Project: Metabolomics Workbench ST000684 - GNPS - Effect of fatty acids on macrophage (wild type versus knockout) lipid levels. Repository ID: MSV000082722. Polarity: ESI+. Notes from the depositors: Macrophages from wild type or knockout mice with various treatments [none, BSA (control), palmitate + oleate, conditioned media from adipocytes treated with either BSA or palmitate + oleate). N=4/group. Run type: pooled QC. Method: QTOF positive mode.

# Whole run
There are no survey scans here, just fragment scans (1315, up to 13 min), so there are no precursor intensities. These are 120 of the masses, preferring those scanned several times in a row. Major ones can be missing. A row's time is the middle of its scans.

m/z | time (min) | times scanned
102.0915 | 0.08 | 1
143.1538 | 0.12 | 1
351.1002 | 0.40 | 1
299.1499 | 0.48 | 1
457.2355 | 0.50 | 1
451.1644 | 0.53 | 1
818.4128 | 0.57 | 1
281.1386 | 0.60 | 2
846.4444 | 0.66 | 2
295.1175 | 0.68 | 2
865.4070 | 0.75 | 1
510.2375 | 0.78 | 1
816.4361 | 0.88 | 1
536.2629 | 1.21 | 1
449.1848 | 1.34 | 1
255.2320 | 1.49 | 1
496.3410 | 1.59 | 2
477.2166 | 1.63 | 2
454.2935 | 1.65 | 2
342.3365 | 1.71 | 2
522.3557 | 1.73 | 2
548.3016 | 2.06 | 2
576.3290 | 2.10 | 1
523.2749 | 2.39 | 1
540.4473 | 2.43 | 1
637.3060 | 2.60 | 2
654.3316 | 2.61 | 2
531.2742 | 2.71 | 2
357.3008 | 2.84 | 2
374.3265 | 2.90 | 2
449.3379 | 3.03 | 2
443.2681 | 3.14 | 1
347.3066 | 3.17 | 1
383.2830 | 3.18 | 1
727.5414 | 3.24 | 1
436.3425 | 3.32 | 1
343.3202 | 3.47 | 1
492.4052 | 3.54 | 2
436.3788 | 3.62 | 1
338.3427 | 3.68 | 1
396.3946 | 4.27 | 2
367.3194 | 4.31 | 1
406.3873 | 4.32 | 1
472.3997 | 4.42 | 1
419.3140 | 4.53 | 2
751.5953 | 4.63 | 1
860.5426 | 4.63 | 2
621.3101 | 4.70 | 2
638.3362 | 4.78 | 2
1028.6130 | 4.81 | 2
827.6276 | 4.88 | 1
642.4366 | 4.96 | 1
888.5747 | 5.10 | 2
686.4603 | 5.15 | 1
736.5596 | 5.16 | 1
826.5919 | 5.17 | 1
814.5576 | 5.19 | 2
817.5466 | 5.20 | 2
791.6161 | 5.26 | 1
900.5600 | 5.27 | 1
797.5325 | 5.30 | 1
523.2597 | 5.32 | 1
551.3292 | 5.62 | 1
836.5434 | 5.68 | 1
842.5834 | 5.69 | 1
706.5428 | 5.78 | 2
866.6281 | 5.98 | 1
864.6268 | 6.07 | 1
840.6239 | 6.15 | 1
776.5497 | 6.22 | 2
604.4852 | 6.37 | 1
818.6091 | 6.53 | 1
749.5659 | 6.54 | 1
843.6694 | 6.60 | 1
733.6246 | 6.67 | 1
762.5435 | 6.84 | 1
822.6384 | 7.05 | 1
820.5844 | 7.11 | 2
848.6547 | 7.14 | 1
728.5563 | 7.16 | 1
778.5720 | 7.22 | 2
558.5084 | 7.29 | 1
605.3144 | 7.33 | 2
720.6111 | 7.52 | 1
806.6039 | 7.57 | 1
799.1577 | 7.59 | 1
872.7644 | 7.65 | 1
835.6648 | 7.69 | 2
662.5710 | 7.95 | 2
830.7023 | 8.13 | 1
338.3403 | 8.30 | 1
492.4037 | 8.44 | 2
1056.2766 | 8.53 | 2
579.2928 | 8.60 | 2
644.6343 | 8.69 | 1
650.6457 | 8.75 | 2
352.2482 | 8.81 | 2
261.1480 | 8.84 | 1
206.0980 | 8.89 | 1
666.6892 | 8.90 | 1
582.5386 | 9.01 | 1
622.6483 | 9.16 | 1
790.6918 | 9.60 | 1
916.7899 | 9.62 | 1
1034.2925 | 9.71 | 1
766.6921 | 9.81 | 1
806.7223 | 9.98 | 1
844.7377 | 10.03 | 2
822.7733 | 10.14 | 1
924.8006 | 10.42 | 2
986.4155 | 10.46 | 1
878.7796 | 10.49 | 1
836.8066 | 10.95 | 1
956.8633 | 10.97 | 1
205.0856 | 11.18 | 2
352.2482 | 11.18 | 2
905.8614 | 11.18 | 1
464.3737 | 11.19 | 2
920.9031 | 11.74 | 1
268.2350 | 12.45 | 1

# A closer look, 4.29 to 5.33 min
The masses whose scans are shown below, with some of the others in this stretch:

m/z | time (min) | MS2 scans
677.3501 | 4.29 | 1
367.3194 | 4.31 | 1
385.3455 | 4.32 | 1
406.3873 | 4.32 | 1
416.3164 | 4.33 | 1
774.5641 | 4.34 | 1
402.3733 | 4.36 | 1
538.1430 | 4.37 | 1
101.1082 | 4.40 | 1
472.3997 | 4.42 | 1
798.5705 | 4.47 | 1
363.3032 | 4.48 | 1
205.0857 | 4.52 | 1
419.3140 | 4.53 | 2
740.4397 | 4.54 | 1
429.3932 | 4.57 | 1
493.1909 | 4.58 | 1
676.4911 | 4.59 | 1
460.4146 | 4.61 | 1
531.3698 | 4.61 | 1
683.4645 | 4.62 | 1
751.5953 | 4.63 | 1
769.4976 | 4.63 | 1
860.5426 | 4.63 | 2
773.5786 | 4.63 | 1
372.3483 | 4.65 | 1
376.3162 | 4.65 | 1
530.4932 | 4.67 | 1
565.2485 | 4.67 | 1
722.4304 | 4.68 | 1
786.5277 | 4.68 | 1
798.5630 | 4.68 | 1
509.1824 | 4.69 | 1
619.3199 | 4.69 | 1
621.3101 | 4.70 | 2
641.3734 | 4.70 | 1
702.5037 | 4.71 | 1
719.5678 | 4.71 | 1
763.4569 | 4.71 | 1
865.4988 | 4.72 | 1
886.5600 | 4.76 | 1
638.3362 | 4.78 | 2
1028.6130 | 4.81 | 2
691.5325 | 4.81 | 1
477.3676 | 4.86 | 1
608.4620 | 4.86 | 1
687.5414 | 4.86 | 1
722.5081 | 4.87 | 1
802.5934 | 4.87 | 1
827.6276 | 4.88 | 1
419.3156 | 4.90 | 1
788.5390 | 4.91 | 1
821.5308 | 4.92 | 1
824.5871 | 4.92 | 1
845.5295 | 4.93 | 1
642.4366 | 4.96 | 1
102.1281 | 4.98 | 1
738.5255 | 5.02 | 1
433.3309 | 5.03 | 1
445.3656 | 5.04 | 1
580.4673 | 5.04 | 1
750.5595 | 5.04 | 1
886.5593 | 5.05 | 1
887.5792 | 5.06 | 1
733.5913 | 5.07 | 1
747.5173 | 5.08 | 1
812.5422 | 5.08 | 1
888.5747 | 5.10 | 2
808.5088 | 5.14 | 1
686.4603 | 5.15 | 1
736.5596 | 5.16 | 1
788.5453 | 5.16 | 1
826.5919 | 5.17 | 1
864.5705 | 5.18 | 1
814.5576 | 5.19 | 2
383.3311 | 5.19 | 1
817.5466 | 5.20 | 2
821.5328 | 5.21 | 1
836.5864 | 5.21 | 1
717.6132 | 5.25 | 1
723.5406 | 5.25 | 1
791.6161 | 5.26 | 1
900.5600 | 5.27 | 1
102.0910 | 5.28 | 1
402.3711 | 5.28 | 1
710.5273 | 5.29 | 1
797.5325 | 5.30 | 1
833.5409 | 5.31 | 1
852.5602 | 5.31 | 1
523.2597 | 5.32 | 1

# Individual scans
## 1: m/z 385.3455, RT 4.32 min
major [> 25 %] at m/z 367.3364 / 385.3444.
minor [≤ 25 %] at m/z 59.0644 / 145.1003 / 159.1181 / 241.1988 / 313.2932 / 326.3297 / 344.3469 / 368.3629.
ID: Fragment formulas: 367.3364 C27H43+, 159.1181 C12H15+, 145.1003 C11H13+. C27H45O+; most likely C27H44O as [M+H]+. No structure assigned. Class: Steroids and steroid derivatives.
Candidates for C27H44O [M+H]+, with the chance of each: Vitamin D3, C=C1CCC(O)CC1=CC=C1CCCC2(C)C1CCC2C(C)CCCC(C)C 7% | Previtamin D3, CC1=C(C=CC2=CCCC3(C)C2CCC3C(C)CCCC(C)C)CC(O)CC1 4% | none of these 89%

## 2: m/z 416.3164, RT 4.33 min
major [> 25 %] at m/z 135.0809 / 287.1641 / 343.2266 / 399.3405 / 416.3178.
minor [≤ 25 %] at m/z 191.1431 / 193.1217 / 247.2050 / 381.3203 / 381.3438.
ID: Assigned ions: 343.2266 C22H31O3+, 287.1641 C18H23O3+, 247.2050 C17H27O+, 193.1217 C12H17O2+, 191.1431 C13H19O+, 135.0809 C9H11O+. Composition C26H42NO3+; not identified further.
Candidates for C26H38O3 [M+NH4]+, with the chance of each: CC(C)(C)c1ccc(OCCCOCCCOc2ccc(C(C)(C)C)cc2)cc1 (in silico) 11% | none of these 89%

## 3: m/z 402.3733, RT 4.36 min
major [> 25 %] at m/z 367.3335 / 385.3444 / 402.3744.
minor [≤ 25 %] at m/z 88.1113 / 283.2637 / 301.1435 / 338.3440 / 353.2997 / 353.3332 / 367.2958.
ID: Elutes with scan 1, and together they fit one molecule, C27H44O, as [M+H]+ there and [M+NH4]+ here. So this ion is probably C27H48NO+.

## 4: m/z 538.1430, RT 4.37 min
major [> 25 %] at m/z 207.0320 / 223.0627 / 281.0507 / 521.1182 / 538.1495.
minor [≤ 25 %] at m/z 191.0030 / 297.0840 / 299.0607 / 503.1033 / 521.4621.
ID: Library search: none. No formula scored well. Precursor loses NH3 to 521.1182, H2O + NH3 to 503.1033.

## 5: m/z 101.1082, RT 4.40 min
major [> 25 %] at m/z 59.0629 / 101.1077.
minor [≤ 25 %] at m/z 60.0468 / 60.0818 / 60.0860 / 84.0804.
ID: Composition C5H13N2+; not identified further. A better scan would help confirm this.

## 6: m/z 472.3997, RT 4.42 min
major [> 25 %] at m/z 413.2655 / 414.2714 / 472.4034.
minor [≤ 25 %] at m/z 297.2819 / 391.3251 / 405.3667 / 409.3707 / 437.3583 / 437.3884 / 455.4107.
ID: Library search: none. No formula scored well.

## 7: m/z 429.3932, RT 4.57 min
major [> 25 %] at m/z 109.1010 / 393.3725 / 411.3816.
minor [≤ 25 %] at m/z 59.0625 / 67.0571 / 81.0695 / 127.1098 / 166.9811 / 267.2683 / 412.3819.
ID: Fragment formulas: 411.3816 C26H51O3+, 109.1010 C8H13+. C26H53O4+; most likely C26H52O4 as [M+H]+. No structure assigned. Class: Fatty Acyls.

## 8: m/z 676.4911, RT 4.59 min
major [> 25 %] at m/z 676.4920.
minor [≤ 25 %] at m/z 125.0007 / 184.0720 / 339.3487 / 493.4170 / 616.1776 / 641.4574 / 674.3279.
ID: Level 3: PC 28:1 | C36H70NO8P | [M+H]+.

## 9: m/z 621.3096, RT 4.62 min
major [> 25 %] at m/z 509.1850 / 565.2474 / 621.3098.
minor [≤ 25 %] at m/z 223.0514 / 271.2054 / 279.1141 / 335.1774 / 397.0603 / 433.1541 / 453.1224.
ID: C33H51O7P2+; most likely C33H50O7P2 as [M+H]+. No structure assigned. Class: Benzene and substituted derivatives.

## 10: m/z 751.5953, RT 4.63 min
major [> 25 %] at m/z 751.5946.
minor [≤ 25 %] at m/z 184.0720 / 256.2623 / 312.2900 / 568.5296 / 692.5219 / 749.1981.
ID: Fragments: 692.5219 C37H75NO8P+, 568.5296 C35H70NO4+, 256.2623 C16H34NO+, 184.0720 C5H15NO4P+. A weak lead: SM 35:0;O4, C40H83N2O8P, [M+H]+.

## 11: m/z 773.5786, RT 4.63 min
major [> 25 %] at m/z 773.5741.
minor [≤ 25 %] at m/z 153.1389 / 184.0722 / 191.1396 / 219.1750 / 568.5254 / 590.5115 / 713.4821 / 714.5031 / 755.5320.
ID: Appears at about the same time as scan 10, and the two masses fit one molecule, C40H83N2O8P, as [M+H]+ there and [M+Na]+ here. From this scan alone: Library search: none. No formula scored well. Precursor loses C3H9N to 714.5031. Fragments with one fitting formula: 153.1389 C9H17N2+.

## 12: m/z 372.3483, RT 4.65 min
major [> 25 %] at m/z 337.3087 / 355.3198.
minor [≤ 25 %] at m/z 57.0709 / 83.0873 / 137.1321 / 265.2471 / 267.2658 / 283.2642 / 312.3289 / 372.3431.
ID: Composition C22H46NO3+; not identified further.

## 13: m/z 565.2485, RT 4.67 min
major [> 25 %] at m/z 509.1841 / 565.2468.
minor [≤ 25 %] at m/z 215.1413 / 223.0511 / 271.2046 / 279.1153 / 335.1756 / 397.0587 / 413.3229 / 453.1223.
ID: Assigned product ions: 509.1841 C25H35O7P2+, 453.1223 C21H27O7P2+, 397.0587 C17H19O7P2+. Tentative composition C29H43O7P2+.

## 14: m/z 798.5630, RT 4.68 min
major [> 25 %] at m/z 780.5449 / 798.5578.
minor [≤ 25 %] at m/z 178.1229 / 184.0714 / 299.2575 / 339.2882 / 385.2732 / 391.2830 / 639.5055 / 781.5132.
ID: Tentative composition C44H81NO9P+. A better scan would help confirm this.

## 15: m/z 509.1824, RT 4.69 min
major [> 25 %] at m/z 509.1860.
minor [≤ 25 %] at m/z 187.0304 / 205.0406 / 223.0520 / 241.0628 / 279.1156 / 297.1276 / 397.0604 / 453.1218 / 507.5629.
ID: Reads as metal adduct ion.

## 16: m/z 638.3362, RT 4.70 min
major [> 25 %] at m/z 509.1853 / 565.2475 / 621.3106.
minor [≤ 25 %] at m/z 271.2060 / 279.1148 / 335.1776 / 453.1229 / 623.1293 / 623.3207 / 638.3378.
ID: Comes out with scan 9, and the two masses fit one molecule, C33H50O7P2, as [M+H]+ there and [M+NH4]+ here. That would make the ion C33H54NO7P2+.
Candidates for C33H50O7P2 [M+NH4]+, with the chance of each: CC(C)(C)c1ccc(OP2OCC3(CO2)COP(=O)(Oc2ccc(C(C)(C)C)cc2C(C)(C)C)OC3)c(C(C)(C)C)c1 39% | none of these 61%

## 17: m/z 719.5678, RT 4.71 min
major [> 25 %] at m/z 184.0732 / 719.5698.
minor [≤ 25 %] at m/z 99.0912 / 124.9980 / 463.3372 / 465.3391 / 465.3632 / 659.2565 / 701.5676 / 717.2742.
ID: C39H80N2O7P+; most likely C39H79N2O7P as [M+H]+. No structure assigned.

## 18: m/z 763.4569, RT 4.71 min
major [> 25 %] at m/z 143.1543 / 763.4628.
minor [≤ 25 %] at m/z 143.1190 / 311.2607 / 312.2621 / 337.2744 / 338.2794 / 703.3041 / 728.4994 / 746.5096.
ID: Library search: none. No formula scored well. Fragments with one fitting formula: 143.1543 C8H19N2+, 143.1190 C7H15N2O+.

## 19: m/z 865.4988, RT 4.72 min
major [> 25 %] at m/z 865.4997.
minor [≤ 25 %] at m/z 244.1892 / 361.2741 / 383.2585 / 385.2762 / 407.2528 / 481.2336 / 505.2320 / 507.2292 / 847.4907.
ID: Fragments: 847.4907 C48H73NaO9P+, 385.2762 C25H37O3+. Tentative composition C48H75NaO10P+.

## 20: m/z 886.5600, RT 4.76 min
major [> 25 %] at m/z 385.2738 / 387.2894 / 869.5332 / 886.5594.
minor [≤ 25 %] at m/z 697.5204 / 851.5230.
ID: C50H81NO10P+; most likely C50H77O10P as [M+NH4]+. No structure assigned. Class: Glycerophospholipids.

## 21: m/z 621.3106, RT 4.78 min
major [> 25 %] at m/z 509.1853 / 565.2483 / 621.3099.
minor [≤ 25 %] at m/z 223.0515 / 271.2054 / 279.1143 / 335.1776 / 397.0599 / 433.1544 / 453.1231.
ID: Peaks explained: 565.2483 C29H43O7P2+, 509.1853 C25H35O7P2+, 453.1231 C21H27O7P2+, 433.1544 C19H31O7P2+, 397.0599 C17H19O7P2+, 271.2054 C19H27O+. C33H51O7P2+; most likely C33H50O7P2 as [M+H]+. No structure assigned.

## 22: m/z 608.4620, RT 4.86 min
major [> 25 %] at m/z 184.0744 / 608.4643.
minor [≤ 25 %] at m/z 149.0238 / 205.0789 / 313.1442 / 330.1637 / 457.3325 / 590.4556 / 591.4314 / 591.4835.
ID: A weak lead: LPC 24:0, C32H66NO7P, [M+H]+.

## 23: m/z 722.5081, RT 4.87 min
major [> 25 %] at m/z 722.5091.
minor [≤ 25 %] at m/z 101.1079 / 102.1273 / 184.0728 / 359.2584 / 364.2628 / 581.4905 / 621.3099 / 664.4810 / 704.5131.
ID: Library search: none. No formula scored well. Precursor loses C2H8NO4P to 581.4905. Fragments with one fitting formula: 102.1273 C6H16N+, 101.1079 C5H13N2+.

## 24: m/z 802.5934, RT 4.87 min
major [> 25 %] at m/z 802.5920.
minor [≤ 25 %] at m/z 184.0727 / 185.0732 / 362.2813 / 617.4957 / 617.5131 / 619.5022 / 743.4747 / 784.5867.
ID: Tentative composition C44H85NO9P+.

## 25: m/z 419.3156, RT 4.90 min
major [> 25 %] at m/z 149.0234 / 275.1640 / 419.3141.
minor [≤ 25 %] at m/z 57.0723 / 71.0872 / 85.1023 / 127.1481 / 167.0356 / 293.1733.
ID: Peaks explained: 293.1733 C17H25O4+, 275.1640 C17H23O3+, 149.0234 C8H5O3+, 127.1481 C9H19+, 85.1023 C6H13+. Likely Diisononyl phthalate, CC(C)CCCCCCOC(=O)c1ccccc1C(=O)OCCCCCCC(C)C or a close isomer (C26H42O4, [M+H]+).

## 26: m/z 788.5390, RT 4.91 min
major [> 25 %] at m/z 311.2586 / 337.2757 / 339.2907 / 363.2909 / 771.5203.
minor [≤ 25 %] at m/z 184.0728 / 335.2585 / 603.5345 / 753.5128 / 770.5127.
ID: Fragment formulas: 771.5203 C42H76O10P+, 363.2909 C23H39O3+, 339.2907 C21H39O3+, 337.2757 C21H37O3+, 335.2585 C21H35O3+, 311.2586 C19H35O3+. C42H79NO10P+; most likely C42H75O10P as [M+NH4]+. No structure assigned.

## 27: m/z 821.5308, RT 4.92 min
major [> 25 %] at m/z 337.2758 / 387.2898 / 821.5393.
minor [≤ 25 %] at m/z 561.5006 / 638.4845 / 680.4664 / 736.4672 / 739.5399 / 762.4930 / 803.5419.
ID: C46H78O10P+; most likely C46H77O10P as [M+H]+. No structure assigned. A better scan would help confirm this.

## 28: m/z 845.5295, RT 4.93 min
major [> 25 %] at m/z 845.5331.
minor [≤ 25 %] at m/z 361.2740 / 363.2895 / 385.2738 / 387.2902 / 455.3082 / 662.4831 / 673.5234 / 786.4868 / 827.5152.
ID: Tentative composition C48H78O10P+.

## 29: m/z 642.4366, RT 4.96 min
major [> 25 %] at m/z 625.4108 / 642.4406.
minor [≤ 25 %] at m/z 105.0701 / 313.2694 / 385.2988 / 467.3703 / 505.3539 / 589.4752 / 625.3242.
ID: Tentative composition C38H60NO7+.
Candidates for C38H56O7 [M+NH4]+, with the chance of each: CCCCCCCCCCCCCCCC(=O)OCC(O)C1OC(c2ccc(C)cc2)OC2COC(c3ccc(C)cc3)OC21 (in silico) 10% | none of these 90%

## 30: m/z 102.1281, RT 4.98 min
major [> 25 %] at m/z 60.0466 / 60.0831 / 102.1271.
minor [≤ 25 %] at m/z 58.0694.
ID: Tentative composition C6H16N+.

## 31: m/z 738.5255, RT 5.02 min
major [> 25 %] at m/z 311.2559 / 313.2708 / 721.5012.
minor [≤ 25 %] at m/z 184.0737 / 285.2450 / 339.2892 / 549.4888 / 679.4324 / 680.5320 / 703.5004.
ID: Tentative composition C38H77NO10P+. A better scan would help confirm this.

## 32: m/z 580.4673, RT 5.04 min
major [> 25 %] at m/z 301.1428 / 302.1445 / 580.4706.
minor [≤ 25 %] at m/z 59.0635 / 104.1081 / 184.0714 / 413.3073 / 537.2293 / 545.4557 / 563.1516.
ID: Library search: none. Candidate ion formulas, none certain: C31H67NO6P+, score 0.14. Fragments with one fitting formula: 104.1081 C5H14NO+.

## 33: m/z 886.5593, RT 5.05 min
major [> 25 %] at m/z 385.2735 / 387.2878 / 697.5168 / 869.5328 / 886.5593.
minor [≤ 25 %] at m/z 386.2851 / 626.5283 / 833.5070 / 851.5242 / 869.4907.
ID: Fragment formulas: 869.5328 C50H78O10P+, 387.2878 C25H39O3+. phosphatidylglycerol (or its isomer BMP); PG 44:11; C50H77O10P; [M+NH4]+.

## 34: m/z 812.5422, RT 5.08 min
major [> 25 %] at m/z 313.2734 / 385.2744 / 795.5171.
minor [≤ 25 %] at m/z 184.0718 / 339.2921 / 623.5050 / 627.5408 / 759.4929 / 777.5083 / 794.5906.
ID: Composition C44H79NO10P+; not identified further. Class: Glycerophospholipids.

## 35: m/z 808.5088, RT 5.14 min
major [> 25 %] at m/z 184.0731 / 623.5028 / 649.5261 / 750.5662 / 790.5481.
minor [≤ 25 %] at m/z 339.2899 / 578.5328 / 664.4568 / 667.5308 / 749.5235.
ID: [M+H]+ of PS 38:6, C44H74NO10P (rule-based lipid annotation).

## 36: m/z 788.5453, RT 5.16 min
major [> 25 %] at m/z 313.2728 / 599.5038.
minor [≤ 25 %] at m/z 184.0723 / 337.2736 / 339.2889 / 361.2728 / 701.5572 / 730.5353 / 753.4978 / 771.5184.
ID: Fragments: 771.5184 C42H76O10P+, 599.5038 C39H67O4+, 313.2728 C19H37O3+. Level 3: PG 36:4 | C42H75O10P | [M+NH4]+.

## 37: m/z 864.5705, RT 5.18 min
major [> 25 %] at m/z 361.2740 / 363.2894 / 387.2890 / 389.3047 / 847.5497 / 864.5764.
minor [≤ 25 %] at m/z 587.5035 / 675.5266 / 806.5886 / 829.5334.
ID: Peaks explained: 389.3047 C25H41O3+, 387.2890 C25H39O3+, 363.2894 C23H39O3+. Tentative composition C48H83NO10P+.

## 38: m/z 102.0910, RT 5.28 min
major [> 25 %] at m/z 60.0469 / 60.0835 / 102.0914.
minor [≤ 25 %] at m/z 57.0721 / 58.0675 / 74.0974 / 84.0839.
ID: Tentative composition C5H12NO+.

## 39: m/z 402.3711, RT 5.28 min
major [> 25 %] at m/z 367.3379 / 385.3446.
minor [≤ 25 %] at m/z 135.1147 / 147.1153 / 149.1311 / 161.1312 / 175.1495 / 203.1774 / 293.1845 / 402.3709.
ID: Composition C27H48NO+; not identified further.

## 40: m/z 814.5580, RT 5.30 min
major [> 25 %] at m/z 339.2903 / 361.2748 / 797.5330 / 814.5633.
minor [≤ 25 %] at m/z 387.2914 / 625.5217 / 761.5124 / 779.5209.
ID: Fragment formulas: 797.5330 C44H78O10P+, 779.5209 C44H76O9P+, 361.2748 C23H37O3+, 339.2903 C21H39O3+. C44H81NO10P+; most likely C44H77O10P as [M+NH4]+. No structure assigned.

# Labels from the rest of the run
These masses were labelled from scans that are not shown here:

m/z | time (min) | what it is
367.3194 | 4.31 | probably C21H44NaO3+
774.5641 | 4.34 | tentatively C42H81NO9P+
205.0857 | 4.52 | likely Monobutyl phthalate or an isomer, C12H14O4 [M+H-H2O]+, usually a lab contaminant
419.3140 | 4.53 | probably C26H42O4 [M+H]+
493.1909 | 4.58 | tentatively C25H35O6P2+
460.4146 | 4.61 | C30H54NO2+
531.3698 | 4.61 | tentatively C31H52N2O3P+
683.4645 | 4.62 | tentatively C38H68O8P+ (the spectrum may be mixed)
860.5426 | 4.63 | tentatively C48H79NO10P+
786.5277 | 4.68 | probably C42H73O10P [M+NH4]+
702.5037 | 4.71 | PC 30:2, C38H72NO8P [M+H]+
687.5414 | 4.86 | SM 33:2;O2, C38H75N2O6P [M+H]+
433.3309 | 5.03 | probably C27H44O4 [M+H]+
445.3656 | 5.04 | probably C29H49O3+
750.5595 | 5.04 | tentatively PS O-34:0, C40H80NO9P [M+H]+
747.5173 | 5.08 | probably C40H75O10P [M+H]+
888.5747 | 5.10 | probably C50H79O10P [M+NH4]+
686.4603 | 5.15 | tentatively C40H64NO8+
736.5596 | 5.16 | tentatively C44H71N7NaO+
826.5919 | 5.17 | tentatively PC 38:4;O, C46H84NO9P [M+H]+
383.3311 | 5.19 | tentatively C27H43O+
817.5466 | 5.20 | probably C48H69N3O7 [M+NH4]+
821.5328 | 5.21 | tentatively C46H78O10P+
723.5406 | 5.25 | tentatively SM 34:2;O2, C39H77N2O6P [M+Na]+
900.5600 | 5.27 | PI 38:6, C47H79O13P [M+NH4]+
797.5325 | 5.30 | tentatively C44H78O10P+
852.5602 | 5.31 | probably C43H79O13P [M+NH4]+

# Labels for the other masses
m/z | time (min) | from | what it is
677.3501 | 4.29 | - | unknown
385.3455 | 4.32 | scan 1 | probably C27H44O [M+H]+
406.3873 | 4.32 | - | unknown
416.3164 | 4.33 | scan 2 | C26H42NO3+
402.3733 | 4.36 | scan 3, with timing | probably [M+NH4]+ of the molecule that gives 385.3455 (C27H44O)
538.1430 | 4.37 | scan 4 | unknown
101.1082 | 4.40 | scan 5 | probably C5H13N2+
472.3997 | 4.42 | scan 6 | unknown
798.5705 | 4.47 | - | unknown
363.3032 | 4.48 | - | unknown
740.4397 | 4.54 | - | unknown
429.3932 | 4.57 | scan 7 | probably C26H52O4 [M+H]+
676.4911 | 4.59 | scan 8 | PC 28:1, C36H70NO8P [M+H]+
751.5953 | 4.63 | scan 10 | tentatively SM 35:0;O4, C40H83N2O8P [M+H]+
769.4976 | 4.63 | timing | probably [M+H]+ of the molecule that gives 786.5277 (C42H73O10P)
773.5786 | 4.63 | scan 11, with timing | probably [M+Na]+ of the molecule that gives 751.5953 (tentatively SM 35:0;O4)
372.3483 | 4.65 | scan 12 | C22H46NO3+
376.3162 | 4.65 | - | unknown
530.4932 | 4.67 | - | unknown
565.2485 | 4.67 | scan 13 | tentatively C29H43O7P2+
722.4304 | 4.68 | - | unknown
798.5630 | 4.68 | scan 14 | tentatively C44H81NO9P+
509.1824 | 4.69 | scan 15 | probably a metal adduct ion
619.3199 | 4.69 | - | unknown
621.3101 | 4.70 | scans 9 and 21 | probably C33H50O7P2 [M+H]+
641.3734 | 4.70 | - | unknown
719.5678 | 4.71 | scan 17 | probably C39H79N2O7P [M+H]+
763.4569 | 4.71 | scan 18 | unknown
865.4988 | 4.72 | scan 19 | tentatively C48H75NaO10P+
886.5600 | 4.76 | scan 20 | probably C50H77O10P [M+NH4]+
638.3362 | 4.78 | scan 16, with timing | probably [M+NH4]+ of the molecule that gives 621.3101 (C33H50O7P2)
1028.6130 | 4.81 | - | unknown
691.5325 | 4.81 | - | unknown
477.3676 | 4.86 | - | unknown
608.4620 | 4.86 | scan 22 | tentatively LPC 24:0, C32H66NO7P [M+H]+
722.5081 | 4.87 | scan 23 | unknown
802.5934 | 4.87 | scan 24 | tentatively C44H85NO9P+
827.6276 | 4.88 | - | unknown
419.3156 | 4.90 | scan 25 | likely Diisononyl phthalate or an isomer, C26H42O4 [M+H]+, usually a lab contaminant
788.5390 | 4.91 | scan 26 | probably C42H75O10P [M+NH4]+
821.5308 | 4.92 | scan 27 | probably C46H77O10P [M+H]+
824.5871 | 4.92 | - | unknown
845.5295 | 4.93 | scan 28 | tentatively C48H78O10P+
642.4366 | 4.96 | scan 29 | tentatively C38H60NO7+
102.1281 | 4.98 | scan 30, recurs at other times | tentatively C6H16N+ (perhaps background, or a peak's tail)
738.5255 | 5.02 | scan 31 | tentatively C38H77NO10P+
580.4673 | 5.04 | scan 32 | unknown
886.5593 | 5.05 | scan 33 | PG 44:11 or its isomer BMP, C50H77O10P [M+NH4]+
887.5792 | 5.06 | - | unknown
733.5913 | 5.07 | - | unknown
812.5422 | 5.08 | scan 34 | C44H79NO10P+
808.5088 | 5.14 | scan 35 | PS 38:6, C44H74NO10P [M+H]+
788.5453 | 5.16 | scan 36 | PG 36:4 or its isomer BMP, C42H75O10P [M+NH4]+
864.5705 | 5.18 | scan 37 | tentatively C48H83NO10P+
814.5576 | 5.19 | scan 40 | probably C44H77O10P [M+NH4]+
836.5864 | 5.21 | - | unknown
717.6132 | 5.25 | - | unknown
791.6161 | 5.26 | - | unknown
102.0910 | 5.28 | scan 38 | tentatively C5H12NO+
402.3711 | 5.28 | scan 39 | C27H48NO+
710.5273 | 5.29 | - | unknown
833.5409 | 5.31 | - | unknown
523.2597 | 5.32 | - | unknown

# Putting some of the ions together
- At 4.32 min, 2 masses probably come from one molecule, C27H44O: 385.3455 [M+H]+ and 402.3733 [M+NH4]+.
- At 4.63 min, 2 masses probably come from one molecule, tentatively SM 35:0;O4 (C40H83N2O8P): 751.5953 [M+H]+ and 773.5786 [M+Na]+.
- At 4.68 min, 2 masses probably come from one molecule, C42H73O10P: 786.5277 [M+NH4]+ and 769.4976 [M+H]+.
- At 4.70 min, 2 masses probably come from one molecule, C33H50O7P2: 621.3101 [M+H]+ and 638.3362 [M+NH4]+.